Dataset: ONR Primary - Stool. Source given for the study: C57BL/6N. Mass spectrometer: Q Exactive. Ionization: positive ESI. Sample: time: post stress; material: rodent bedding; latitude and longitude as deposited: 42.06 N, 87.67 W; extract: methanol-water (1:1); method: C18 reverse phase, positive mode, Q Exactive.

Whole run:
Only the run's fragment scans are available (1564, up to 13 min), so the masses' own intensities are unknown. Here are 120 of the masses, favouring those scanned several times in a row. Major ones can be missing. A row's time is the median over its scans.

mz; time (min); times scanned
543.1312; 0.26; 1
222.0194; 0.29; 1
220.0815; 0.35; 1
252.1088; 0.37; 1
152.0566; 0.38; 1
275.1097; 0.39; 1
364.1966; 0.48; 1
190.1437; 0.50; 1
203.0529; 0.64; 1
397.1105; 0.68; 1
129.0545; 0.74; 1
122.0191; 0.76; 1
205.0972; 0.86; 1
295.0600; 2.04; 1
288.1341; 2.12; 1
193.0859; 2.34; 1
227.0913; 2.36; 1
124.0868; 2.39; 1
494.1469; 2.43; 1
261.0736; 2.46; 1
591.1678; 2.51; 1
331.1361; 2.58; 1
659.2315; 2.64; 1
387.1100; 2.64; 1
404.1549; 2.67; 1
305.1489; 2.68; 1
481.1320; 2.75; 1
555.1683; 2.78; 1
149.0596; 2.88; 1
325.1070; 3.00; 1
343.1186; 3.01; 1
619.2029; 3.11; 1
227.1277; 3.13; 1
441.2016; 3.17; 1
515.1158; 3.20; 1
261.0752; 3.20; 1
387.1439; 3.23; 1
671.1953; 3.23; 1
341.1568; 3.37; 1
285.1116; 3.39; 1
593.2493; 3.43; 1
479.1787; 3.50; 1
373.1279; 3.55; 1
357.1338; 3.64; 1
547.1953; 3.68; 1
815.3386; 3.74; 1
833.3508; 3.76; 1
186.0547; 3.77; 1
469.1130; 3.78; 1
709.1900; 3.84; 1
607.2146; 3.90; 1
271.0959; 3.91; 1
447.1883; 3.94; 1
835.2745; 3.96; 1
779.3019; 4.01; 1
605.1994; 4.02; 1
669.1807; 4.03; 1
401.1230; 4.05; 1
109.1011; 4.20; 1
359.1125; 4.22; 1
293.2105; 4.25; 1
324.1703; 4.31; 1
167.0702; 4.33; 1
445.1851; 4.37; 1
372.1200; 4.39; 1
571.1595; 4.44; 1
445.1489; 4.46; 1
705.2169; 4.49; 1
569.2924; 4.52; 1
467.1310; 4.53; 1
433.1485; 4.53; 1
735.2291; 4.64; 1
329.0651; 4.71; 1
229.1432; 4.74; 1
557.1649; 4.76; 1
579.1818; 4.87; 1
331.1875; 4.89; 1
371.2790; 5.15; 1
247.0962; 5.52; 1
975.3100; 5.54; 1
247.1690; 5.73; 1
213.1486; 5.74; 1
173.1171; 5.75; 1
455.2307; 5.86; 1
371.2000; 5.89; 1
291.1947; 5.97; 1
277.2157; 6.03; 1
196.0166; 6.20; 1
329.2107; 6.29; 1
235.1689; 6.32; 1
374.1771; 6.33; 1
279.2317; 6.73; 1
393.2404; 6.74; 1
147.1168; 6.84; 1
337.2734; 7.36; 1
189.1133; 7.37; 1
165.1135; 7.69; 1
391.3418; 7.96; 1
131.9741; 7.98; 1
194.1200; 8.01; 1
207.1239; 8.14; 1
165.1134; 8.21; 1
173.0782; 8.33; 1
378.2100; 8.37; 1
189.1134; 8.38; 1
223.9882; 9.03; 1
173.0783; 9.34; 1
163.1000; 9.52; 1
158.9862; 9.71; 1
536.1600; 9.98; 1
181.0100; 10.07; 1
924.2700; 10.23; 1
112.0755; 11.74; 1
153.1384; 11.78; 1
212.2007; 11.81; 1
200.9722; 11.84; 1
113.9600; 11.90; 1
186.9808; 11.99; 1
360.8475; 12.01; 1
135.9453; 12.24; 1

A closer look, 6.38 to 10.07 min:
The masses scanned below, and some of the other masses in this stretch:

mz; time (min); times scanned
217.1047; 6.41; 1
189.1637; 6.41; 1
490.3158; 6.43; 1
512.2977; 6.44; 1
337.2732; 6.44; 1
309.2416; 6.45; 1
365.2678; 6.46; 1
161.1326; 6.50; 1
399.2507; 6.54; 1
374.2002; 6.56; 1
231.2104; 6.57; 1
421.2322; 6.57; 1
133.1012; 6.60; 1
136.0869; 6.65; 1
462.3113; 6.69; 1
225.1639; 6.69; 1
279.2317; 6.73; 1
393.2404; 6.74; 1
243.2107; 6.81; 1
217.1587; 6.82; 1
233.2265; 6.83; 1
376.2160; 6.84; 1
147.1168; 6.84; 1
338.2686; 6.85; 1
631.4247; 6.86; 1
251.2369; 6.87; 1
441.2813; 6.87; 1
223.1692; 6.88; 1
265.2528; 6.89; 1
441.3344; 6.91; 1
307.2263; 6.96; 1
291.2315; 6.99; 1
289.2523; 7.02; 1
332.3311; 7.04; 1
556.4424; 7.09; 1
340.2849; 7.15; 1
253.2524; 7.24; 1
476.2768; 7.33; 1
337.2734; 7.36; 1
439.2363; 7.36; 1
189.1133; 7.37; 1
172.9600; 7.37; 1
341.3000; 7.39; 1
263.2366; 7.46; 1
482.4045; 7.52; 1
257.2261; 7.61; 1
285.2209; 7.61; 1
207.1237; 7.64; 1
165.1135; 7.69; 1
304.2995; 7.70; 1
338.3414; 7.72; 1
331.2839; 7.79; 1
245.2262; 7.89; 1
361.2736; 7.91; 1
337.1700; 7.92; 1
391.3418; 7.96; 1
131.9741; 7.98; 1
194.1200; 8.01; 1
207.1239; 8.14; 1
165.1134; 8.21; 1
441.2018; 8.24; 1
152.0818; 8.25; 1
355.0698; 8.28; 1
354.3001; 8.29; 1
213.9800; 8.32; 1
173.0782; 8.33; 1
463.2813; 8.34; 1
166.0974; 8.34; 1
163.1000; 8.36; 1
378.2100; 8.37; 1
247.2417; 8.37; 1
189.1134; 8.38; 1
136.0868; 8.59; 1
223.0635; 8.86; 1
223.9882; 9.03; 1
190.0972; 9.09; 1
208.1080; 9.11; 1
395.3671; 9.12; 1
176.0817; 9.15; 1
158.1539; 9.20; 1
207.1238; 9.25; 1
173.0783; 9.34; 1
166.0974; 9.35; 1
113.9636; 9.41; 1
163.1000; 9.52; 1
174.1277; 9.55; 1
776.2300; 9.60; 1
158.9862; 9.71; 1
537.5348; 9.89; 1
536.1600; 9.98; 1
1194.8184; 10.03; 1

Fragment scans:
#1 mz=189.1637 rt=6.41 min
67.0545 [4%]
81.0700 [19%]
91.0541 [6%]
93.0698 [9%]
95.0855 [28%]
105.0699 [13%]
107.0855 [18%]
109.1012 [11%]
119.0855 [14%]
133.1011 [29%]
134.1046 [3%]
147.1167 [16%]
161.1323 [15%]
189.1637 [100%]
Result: Peaks explained: 161.1323 C12H17+, 147.1167 C11H15+, 133.1011 C10H13+, 107.0855 C8H11+, 95.0855 C7H11+, 81.0700 C6H9+. The ion is C14H21+. Confidence 1.00.

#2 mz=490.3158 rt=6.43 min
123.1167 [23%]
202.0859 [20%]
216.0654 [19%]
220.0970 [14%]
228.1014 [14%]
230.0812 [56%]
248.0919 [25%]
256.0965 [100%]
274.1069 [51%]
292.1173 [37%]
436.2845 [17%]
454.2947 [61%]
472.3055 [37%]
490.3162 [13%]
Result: Peaks explained: 472.3055 C28H42NO5+, 454.2947 C28H40NO4+, 292.1173 C15H18NO5+, 274.1069 C15H16NO4+, 256.0965 C15H14NO3+, 230.0812 C13H12NO3+. C28H43NO6, [M+H]+, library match (level 2). SMILES CCC(C)CC(C)C=C(C)C1OC(c2c(O)c(C3(O)CCC(=O)CC3O)cn(C)c2=O)CCC1C. Compound class: Lipids and lipid-like molecules / Prenol lipids.

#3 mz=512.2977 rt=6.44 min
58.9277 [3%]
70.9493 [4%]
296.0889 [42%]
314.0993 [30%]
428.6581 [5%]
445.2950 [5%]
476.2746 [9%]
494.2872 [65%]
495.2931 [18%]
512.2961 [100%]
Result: Comes out with scan 2, and together they fit one molecule, C28H43NO6, as [M+H]+ there and [M+Na]+ here. Without that clue: Precursor loses H2O to 494.2872. Fragment formulas: 494.2872 C28H41NNaO5+, 445.2950 C27H41O5+, 314.0993 C15H17NNaO5+, 296.0889 C15H15NNaO4+. Likely Oxysporidinone, CCC(C)CC(C)C=C(C)C1OC(c2c(O)c(C3(O)CCC(=O)CC3O)cn(C)c2=O)CCC1C (C28H43NO6, [M+Na]+). Confidence 0.75. Likely class: Prenol lipids.
Ranked candidates for C28H43NO6 [M+Na]+:
- Oxysporidinone, CCC(C)CC(C)C=C(C)C1OC(c2c(O)c(C3(O)CCC(=O)CC3O)cn(C)c2=O)CCC1C (0.75)
- none of these (0.25)

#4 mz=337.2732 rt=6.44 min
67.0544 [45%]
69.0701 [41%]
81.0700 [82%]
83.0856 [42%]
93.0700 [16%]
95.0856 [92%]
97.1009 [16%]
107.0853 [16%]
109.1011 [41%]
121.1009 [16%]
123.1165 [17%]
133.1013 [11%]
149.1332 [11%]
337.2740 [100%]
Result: Fragments: 95.0856 C7H11+, 81.0700 C6H9+, 67.0544 C5H7+. The ion is C21H37O3+. Confidence 1.00.

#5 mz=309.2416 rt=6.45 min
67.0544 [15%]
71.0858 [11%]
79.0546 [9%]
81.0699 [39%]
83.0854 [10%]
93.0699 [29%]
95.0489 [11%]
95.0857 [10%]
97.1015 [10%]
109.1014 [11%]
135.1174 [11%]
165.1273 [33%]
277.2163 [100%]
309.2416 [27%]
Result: Assigned product ions: 277.2163 C18H29O2+, 165.1273 C11H17O+, 95.0489 C6H7O+, 93.0699 C7H9+, 81.0699 C6H9+, 67.0544 C5H7+. The ion is C19H33O3+. Confidence 1.00.

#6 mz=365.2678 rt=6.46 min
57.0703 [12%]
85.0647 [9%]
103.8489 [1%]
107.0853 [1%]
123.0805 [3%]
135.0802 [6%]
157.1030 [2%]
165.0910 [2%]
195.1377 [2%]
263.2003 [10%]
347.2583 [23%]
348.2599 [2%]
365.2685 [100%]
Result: Fragments: 347.2583 C22H35O3+, 263.2003 C17H27O2+, 85.0647 C5H9O+, 57.0703 C4H9+. The ion is C22H37O4+. Confidence 0.99.

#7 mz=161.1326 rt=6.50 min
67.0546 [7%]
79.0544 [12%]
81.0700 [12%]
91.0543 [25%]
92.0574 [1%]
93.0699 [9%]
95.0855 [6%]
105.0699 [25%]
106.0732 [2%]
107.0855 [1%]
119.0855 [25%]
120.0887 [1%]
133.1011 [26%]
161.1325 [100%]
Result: Fragment formulas: 133.1011 C10H13+, 119.0855 C9H11+, 105.0699 C8H9+, 91.0543 C7H7+. The ion is C12H17+. Confidence 0.99.

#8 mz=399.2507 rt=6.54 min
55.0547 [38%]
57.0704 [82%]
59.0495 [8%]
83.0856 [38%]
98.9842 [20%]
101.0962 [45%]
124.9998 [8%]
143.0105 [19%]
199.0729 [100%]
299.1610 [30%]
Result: Fragment formulas: 199.0729 C6H16O5P+, 57.0704 C4H9+. [M+H]+ of C18H39O7P: Tri(butoxyethyl)phosphate, CCCCOCCOP(=O)(OCCOCCCC)OCCOCCCC. Confidence 0.97. Likely class: Organic phosphoric acids and derivatives.
Ranked candidates for C18H39O7P [M+H]+:
- Tri(butoxyethyl)phosphate, CCCCOCCOP(=O)(OCCOCCCC)OCCOCCCC (0.97)
- none of these (0.03)

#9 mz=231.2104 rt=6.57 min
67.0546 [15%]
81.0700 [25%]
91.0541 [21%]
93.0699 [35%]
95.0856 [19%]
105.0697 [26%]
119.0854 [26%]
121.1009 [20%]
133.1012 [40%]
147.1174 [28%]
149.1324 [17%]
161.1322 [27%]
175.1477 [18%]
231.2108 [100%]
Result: Fragments: 161.1322 C12H17+, 147.1174 C11H15+, 133.1012 C10H13+, 119.0854 C9H11+, 105.0697 C8H9+, 93.0699 C7H9+. The ion is C17H27+. Confidence 1.00.

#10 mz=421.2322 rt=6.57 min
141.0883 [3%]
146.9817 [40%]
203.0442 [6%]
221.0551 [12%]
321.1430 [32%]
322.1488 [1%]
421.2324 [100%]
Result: Appears at about the same time as scan 8, and the two masses fit one molecule, C18H39O7P, as [M+H]+ there and [M+Na]+ here. The ion is then C18H39NaO7P+.
Ranked candidates for C18H39O7P [M+Na]+:
- Tri(butoxyethyl)phosphate, CCCCOCCOP(=O)(OCCOCCCC)OCCOCCCC (0.17)
- none of these (0.83)

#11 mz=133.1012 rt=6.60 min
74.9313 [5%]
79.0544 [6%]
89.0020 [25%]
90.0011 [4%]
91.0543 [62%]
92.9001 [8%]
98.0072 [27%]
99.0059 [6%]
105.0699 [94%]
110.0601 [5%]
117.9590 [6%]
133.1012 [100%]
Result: Fragment formulas: 105.0699 C8H9+, 91.0543 C7H7+, 79.0544 C6H7+. The ion is C10H13+. Confidence 1.00.

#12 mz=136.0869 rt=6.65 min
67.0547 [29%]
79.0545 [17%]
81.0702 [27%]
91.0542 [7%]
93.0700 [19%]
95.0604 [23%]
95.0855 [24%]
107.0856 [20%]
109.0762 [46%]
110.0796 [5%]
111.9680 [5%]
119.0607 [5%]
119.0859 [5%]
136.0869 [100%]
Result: Assigned ions: 109.0762 C6H9N2+, 67.0547 C5H7+. The ion is C7H10N3+. Confidence 1.00.

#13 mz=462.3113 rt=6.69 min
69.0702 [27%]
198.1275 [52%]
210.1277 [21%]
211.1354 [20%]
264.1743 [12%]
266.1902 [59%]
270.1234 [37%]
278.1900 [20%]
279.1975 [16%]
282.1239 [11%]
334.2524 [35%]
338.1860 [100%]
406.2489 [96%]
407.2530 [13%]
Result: Losses: C4H8 (butene) to 406.2489. Level 2: echinulin | C29H39N3O2 | [M+H]+ | C=CC(C)(C)c1[nH]c2c(CC=C(C)C)cc(CC=C(C)C)cc2c1CC1NC(=O)C(C)NC1=O. Class: Carboxylic acids and derivatives.

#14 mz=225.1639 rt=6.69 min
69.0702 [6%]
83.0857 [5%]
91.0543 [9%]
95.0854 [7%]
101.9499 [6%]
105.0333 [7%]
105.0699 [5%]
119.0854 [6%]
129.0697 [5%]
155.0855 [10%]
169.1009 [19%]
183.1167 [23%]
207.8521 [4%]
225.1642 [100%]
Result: The ion is C17H21+. Confidence 0.98.

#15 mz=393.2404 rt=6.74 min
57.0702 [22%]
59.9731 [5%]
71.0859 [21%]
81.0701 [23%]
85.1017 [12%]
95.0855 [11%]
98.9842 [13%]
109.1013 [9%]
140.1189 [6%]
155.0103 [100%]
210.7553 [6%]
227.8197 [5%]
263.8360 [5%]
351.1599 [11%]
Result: Assigned ions: 155.0103 C3H8O5P+, 81.0701 C6H9+, 71.0859 C5H11+, 57.0702 C4H9+. The ion is C19H38O6P+. Confidence 1.00. Likely class: Glycerophospholipids.

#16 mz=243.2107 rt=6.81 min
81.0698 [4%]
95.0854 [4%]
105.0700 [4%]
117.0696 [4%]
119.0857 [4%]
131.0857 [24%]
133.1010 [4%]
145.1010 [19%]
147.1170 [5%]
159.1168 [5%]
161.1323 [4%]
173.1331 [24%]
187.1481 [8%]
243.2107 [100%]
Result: The ion is C18H27+. Confidence 1.00.
Ranked candidates for C18H28O [M+H-H2O]+:
- CCC=CCC=CCC=CC=CC(O)CC=CCC (in silico) (0.04)
- CCC=CCC=CC=CC(O)CC=CCC=CCC (in silico) (0.03)
- CCC=CCC=CCC=CCC=CC=CC(O)CC (in silico) (0.03)
- none of these (0.90)

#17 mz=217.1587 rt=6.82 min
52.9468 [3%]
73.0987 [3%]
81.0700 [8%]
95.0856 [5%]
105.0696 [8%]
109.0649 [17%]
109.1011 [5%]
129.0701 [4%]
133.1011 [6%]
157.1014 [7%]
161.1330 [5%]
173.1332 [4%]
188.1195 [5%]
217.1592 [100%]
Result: Peaks explained: 109.0649 C7H9O+, 105.0696 C8H9+, 81.0700 C6H9+. The ion is C15H21O+. Confidence 0.99.

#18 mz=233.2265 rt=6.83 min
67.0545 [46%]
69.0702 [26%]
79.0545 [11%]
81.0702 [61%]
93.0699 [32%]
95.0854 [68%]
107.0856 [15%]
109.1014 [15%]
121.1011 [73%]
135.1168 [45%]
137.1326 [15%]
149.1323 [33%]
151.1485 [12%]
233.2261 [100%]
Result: Fragment formulas: 121.1011 C9H13+, 95.0854 C7H11+. The ion is C17H29+. Confidence 1.00.

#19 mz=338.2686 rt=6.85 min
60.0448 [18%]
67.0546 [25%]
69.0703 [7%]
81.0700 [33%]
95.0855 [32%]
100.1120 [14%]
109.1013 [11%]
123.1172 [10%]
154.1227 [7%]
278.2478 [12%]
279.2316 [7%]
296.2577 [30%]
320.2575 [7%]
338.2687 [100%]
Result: The ion is C20H36NO3+. Confidence 1.00.

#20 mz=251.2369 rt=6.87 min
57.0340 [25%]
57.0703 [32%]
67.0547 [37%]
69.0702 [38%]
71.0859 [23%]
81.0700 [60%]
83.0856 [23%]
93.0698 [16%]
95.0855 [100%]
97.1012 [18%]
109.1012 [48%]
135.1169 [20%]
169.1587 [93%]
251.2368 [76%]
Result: Assigned ions: 169.1587 C11H21O+, 95.0855 C7H11+, 81.0700 C6H9+. The ion is C17H31O+. Confidence 1.00. Likely class: Organooxygen compounds.

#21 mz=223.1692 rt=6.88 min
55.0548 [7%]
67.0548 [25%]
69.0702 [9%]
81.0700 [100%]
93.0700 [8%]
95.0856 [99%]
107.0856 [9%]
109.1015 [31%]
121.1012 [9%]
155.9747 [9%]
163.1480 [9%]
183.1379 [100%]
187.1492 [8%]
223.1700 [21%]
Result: The ion is C14H23O2+. Confidence 0.99.
Ranked candidates for C14H22O2 [M+H]+:
- 14-methyl-1-oxacyclotetradeca-3,5-dien-2-one, CC1CCCCCCCC=CC=CC(=O)O1 (0.22)
- none of these (0.78)

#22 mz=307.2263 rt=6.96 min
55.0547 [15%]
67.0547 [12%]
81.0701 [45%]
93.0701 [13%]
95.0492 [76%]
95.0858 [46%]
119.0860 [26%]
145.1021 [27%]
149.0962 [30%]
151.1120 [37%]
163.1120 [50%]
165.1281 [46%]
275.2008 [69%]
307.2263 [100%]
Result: Fragment formulas: 275.2008 C18H27O2+, 95.0492 C6H7O+. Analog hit: FA 18:3;O2 | [M+H-H2O]+ | delta +14.0157 | +CH2. That gives C19H31O3+. Likely change: one more CH2 (methylated form or homolog). The link is tentative.

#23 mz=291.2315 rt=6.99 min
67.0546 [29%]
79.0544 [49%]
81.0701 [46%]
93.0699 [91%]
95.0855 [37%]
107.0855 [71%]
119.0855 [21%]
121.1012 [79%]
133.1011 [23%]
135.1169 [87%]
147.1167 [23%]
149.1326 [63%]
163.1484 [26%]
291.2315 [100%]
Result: Fragment formulas: 135.1169 C10H15+, 93.0699 C7H9+. The ion is C19H31O2+. Confidence 1.00. Likely class: Fatty Acyls.

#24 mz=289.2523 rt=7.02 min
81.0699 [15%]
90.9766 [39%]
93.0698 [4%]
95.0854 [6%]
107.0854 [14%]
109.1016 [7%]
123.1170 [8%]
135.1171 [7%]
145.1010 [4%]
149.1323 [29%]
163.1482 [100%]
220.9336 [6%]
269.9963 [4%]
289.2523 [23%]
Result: Assigned product ions: 163.1482 C12H19+, 149.1323 C11H17+. The ion is C20H33O+. Confidence 1.00.
Ranked candidates for C20H32O [M+H]+:
- Desoxymethyltestosterone, CC12CC=CCC1CCC1C2CCC2(C)C1CCC2(C)O (0.04)
- CC12CC3CC(C)(C1)CC(CC1(O)C4CCCCC41)(C3)C2 (0.04)
- 1-cyclohexyl-2-(3,5-dimethyl-1-adamantyl)ethanone, CC12CC3CC(C)(C1)CC(CC(=O)C1CCCCC1)(C3)C2 (0.04)
- 1-cyclopentyl-3-(3,5-dimethyl-1-adamantyl)propan-2-one, CC12CC3CC(C)(C1)CC(CC(=O)CC1CCCC1)(C3)C2 (0.03)
- none of these (0.85)

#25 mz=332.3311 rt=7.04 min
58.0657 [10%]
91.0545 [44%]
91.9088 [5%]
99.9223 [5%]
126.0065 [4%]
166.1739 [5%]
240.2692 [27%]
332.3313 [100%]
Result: Assigned ions: 240.2692 C16H34N+, 91.0545 C7H7+, 58.0657 C3H8N+. [M]+ of C23H42N: Benzyl-dimethyl-tetradecylammonium, CCCCCCCCCCCCCC[N+](C)(C)Cc1ccccc1, or an isomer much like it. Confidence 0.94. Likely class: Benzene and substituted derivatives.

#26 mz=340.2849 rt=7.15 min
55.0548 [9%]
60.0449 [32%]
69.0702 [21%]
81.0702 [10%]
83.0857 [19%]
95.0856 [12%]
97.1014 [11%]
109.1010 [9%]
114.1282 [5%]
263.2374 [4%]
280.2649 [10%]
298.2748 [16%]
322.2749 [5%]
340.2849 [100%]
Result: Fragments: 298.2748 C18H36NO2+, 97.1014 C7H13+, 95.0856 C7H11+, 83.0857 C6H11+, 69.0702 C5H9+, 60.0449 C2H6NO+. The ion is C20H38NO3+. Confidence 1.00.

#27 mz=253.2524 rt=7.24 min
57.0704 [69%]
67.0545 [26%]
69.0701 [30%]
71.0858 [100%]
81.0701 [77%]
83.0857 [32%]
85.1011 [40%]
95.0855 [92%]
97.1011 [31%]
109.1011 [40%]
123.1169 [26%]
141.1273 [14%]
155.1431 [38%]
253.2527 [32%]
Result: Assigned product ions: 95.0855 C7H11+, 71.0858 C5H11+. The ion is C17H33O+. Confidence 1.00. Likely class: Fatty Acyls.

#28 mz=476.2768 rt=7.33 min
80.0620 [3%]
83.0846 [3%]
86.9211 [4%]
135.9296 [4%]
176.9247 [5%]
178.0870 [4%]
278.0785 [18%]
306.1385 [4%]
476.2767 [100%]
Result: Assigned product ions: 278.0785 C15H13NNaO3+, 178.0870 C10H12NO2+. Tentative composition C28H39NNaO4+. Confidence 0.55.
Ranked candidates for C28H39NO4 [M+Na]+:
- sambutoxin, CCC(C)CC(C)C=C(C)C1OC(c2c(O)c(-c3ccc(O)cc3)cn(C)c2=O)CCC1C (0.43)
- none of these (0.57)

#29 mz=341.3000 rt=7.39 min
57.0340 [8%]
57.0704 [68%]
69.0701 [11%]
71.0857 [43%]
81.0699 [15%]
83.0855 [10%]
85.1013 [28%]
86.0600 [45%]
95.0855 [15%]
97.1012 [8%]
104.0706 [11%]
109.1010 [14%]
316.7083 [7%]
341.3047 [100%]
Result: Fragments with one fitting formula: 95.0855 C7H11+, 86.0600 C4H8NO+, 85.1013 C6H13+, 71.0857 C5H11+, 57.0704 C4H9+.

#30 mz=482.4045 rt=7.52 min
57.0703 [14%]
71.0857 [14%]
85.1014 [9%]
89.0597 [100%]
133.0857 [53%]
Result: Fragment formulas: 71.0857 C5H11+, 57.0703 C4H9+. Tentatively CCCCCCCCCCCCCOCCOCCOCCOCCOCCOCCO or a related isomer (C25H52O7, [M+NH4]+). Confidence 0.50. Likely class: Organooxygen compounds.

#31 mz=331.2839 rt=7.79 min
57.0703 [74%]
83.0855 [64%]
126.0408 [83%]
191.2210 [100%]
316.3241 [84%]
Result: Assigned ions: 83.0855 C6H11+, 57.0703 C4H9+. Tentative composition C19H39O4+.

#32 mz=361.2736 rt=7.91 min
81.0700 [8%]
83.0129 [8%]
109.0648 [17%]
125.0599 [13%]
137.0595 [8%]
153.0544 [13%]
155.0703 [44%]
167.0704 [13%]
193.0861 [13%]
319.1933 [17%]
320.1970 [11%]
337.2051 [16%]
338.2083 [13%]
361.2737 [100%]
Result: Tentative composition C23H37O3+. Confidence 0.85.
Ranked candidates for C23H36O3 [M+H]+:
- COc1cc(OC)cc(OCC2C(C)CCC3C(C)(C)CCCC23C)c1 (0.14)
- COc1ccc(O)c(O)c1CCC1C(C)CCC2C(C)(C)CCCC12C (0.12)
- COc1ccc(OC2CC3(C)CCCC(C)(C)C3CCC2C)cc1OC (0.07)
- none of these (0.67)

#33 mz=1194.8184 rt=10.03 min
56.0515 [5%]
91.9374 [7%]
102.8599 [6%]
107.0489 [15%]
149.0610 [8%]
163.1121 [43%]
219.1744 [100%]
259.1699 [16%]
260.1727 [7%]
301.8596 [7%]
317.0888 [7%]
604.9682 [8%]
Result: Fragment formulas: 219.1744 C15H23O+, 163.1121 C11H15O+. Likely Antioxidant 1010, CC(C)(C)c1cc(CCC(=O)OCC(COC(=O)CCc2cc(C(C)(C)C)c(O)c(C(C)(C)C)c2)(COC(=O)CCc2cc(C(C)(C)C)c(O)c(C(C)(C)C)c2)COC(=O)CCc2cc(C(C)(C)C)c(O)c(C(C)(C)C)c2)cc(C(C)(C)C)c1O (C73H108O12, [M+NH4]+). Confidence 0.88.
Ranked candidates for C73H108O12 [M+NH4]+:
- Antioxidant 1010, CC(C)(C)c1cc(CCC(=O)OCC(COC(=O)CCc2cc(C(C)(C)C)c(O)c(C(C)(C)C)c2)(COC(=O)CCc2cc(C(C)(C)C)c(O)c(C(C)(C)C)c2)COC(=O)CCc2cc(C(C)(C)C)c(O)c(C(C)(C)C)c2)cc(C(C)(C)C)c1O (0.88)
- none of these (0.12)

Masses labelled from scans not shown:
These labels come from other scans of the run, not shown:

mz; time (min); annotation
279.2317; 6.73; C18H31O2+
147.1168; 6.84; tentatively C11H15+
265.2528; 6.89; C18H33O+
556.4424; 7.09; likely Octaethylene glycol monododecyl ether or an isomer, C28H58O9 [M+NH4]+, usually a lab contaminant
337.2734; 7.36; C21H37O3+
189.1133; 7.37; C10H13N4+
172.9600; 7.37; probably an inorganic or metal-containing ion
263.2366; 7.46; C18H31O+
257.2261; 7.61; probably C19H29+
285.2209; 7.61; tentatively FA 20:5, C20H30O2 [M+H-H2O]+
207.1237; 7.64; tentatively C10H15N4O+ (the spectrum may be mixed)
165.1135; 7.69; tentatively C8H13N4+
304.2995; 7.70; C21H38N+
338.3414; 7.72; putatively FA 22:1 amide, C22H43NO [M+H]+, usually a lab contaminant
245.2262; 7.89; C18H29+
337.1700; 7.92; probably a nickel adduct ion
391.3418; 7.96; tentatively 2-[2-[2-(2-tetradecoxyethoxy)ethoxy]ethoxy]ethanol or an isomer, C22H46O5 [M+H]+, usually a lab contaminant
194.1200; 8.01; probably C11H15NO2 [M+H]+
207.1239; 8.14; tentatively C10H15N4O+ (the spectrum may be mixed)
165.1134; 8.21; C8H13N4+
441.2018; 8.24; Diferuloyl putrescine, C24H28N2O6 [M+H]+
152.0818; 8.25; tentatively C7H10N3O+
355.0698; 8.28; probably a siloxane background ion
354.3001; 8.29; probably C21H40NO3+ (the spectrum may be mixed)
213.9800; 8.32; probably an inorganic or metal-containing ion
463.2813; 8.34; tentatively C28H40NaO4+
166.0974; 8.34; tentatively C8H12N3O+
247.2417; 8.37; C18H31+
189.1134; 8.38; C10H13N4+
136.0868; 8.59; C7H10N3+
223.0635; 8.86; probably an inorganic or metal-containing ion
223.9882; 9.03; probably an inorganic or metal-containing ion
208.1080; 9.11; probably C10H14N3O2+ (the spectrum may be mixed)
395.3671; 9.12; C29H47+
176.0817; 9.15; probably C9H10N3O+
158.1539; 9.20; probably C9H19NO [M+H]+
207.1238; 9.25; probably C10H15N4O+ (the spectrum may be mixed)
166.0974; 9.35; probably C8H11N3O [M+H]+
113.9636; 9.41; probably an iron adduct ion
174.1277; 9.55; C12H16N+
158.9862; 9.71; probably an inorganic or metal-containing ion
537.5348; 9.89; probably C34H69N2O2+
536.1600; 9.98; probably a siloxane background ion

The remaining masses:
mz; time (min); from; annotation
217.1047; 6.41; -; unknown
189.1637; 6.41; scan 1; C14H21+
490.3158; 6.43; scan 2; putatively CCC(C)CC(C)C=C(C)C1OC(c2c(O)c(C3(O)CCC(=O)CC3O)cn(C)c2=O)CCC1C, C28H43NO6 [M+H]+
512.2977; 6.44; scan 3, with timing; likely Oxysporidinone, C28H43NO6 [M+Na]+, though it may just be [M+Na]+ of the molecule that gives 490.3158 (C28H43NO6)
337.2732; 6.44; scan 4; C21H37O3+
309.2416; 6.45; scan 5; C19H33O3+
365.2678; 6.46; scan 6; C22H37O4+
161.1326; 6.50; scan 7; C12H17+
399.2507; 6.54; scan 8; Tri(butoxyethyl)phosphate, C18H39O7P [M+H]+, usually a lab contaminant
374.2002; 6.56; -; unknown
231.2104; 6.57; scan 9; C17H27+
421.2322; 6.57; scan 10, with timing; probably [M+Na]+ of the molecule that gives 399.2507 (Tri(butoxyethyl)phosphate), usually a lab contaminant
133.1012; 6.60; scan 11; C10H13+
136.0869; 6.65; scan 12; C7H10N3+
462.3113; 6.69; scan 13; putatively echinulin, C29H39N3O2 [M+H]+
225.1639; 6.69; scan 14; C17H21+
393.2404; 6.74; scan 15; C19H38O6P+
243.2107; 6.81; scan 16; C18H27+
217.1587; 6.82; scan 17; C15H21O+
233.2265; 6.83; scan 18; C17H29+
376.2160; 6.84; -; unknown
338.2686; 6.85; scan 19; C20H36NO3+
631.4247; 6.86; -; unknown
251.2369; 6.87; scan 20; C17H31O+
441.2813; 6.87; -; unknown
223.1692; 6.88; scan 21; C14H23O2+
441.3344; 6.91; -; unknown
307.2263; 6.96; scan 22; C19H31O3+
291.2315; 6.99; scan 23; C19H31O2+
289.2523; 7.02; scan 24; C20H33O+
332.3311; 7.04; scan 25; Benzyl-dimethyl-tetradecylammonium or an isomer, C23H42N [M]+, usually a lab contaminant
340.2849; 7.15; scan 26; C20H38NO3+
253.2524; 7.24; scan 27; C17H33O+
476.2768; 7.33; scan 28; tentatively C28H39NNaO4+
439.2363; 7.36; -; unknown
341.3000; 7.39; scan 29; unknown
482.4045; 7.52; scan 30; tentatively CCCCCCCCCCCCCOCCOCCOCCOCCOCCOCCO or an isomer, C25H52O7 [M+NH4]+, usually a lab contaminant
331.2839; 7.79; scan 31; tentatively C19H39O4+
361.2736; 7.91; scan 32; tentatively C23H37O3+
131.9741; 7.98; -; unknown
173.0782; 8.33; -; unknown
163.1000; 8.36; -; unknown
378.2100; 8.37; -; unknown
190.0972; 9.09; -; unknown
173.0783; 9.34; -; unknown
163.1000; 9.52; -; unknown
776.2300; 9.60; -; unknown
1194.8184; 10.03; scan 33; likely Antioxidant 1010, C73H108O12 [M+NH4]+, usually a lab contaminant

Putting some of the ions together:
- At 6.54 min, 2 masses probably come from one molecule, Tri(butoxyethyl)phosphate (C18H39O7P), usually a lab contaminant: 399.2507 [M+H]+ and 421.2322 [M+Na]+.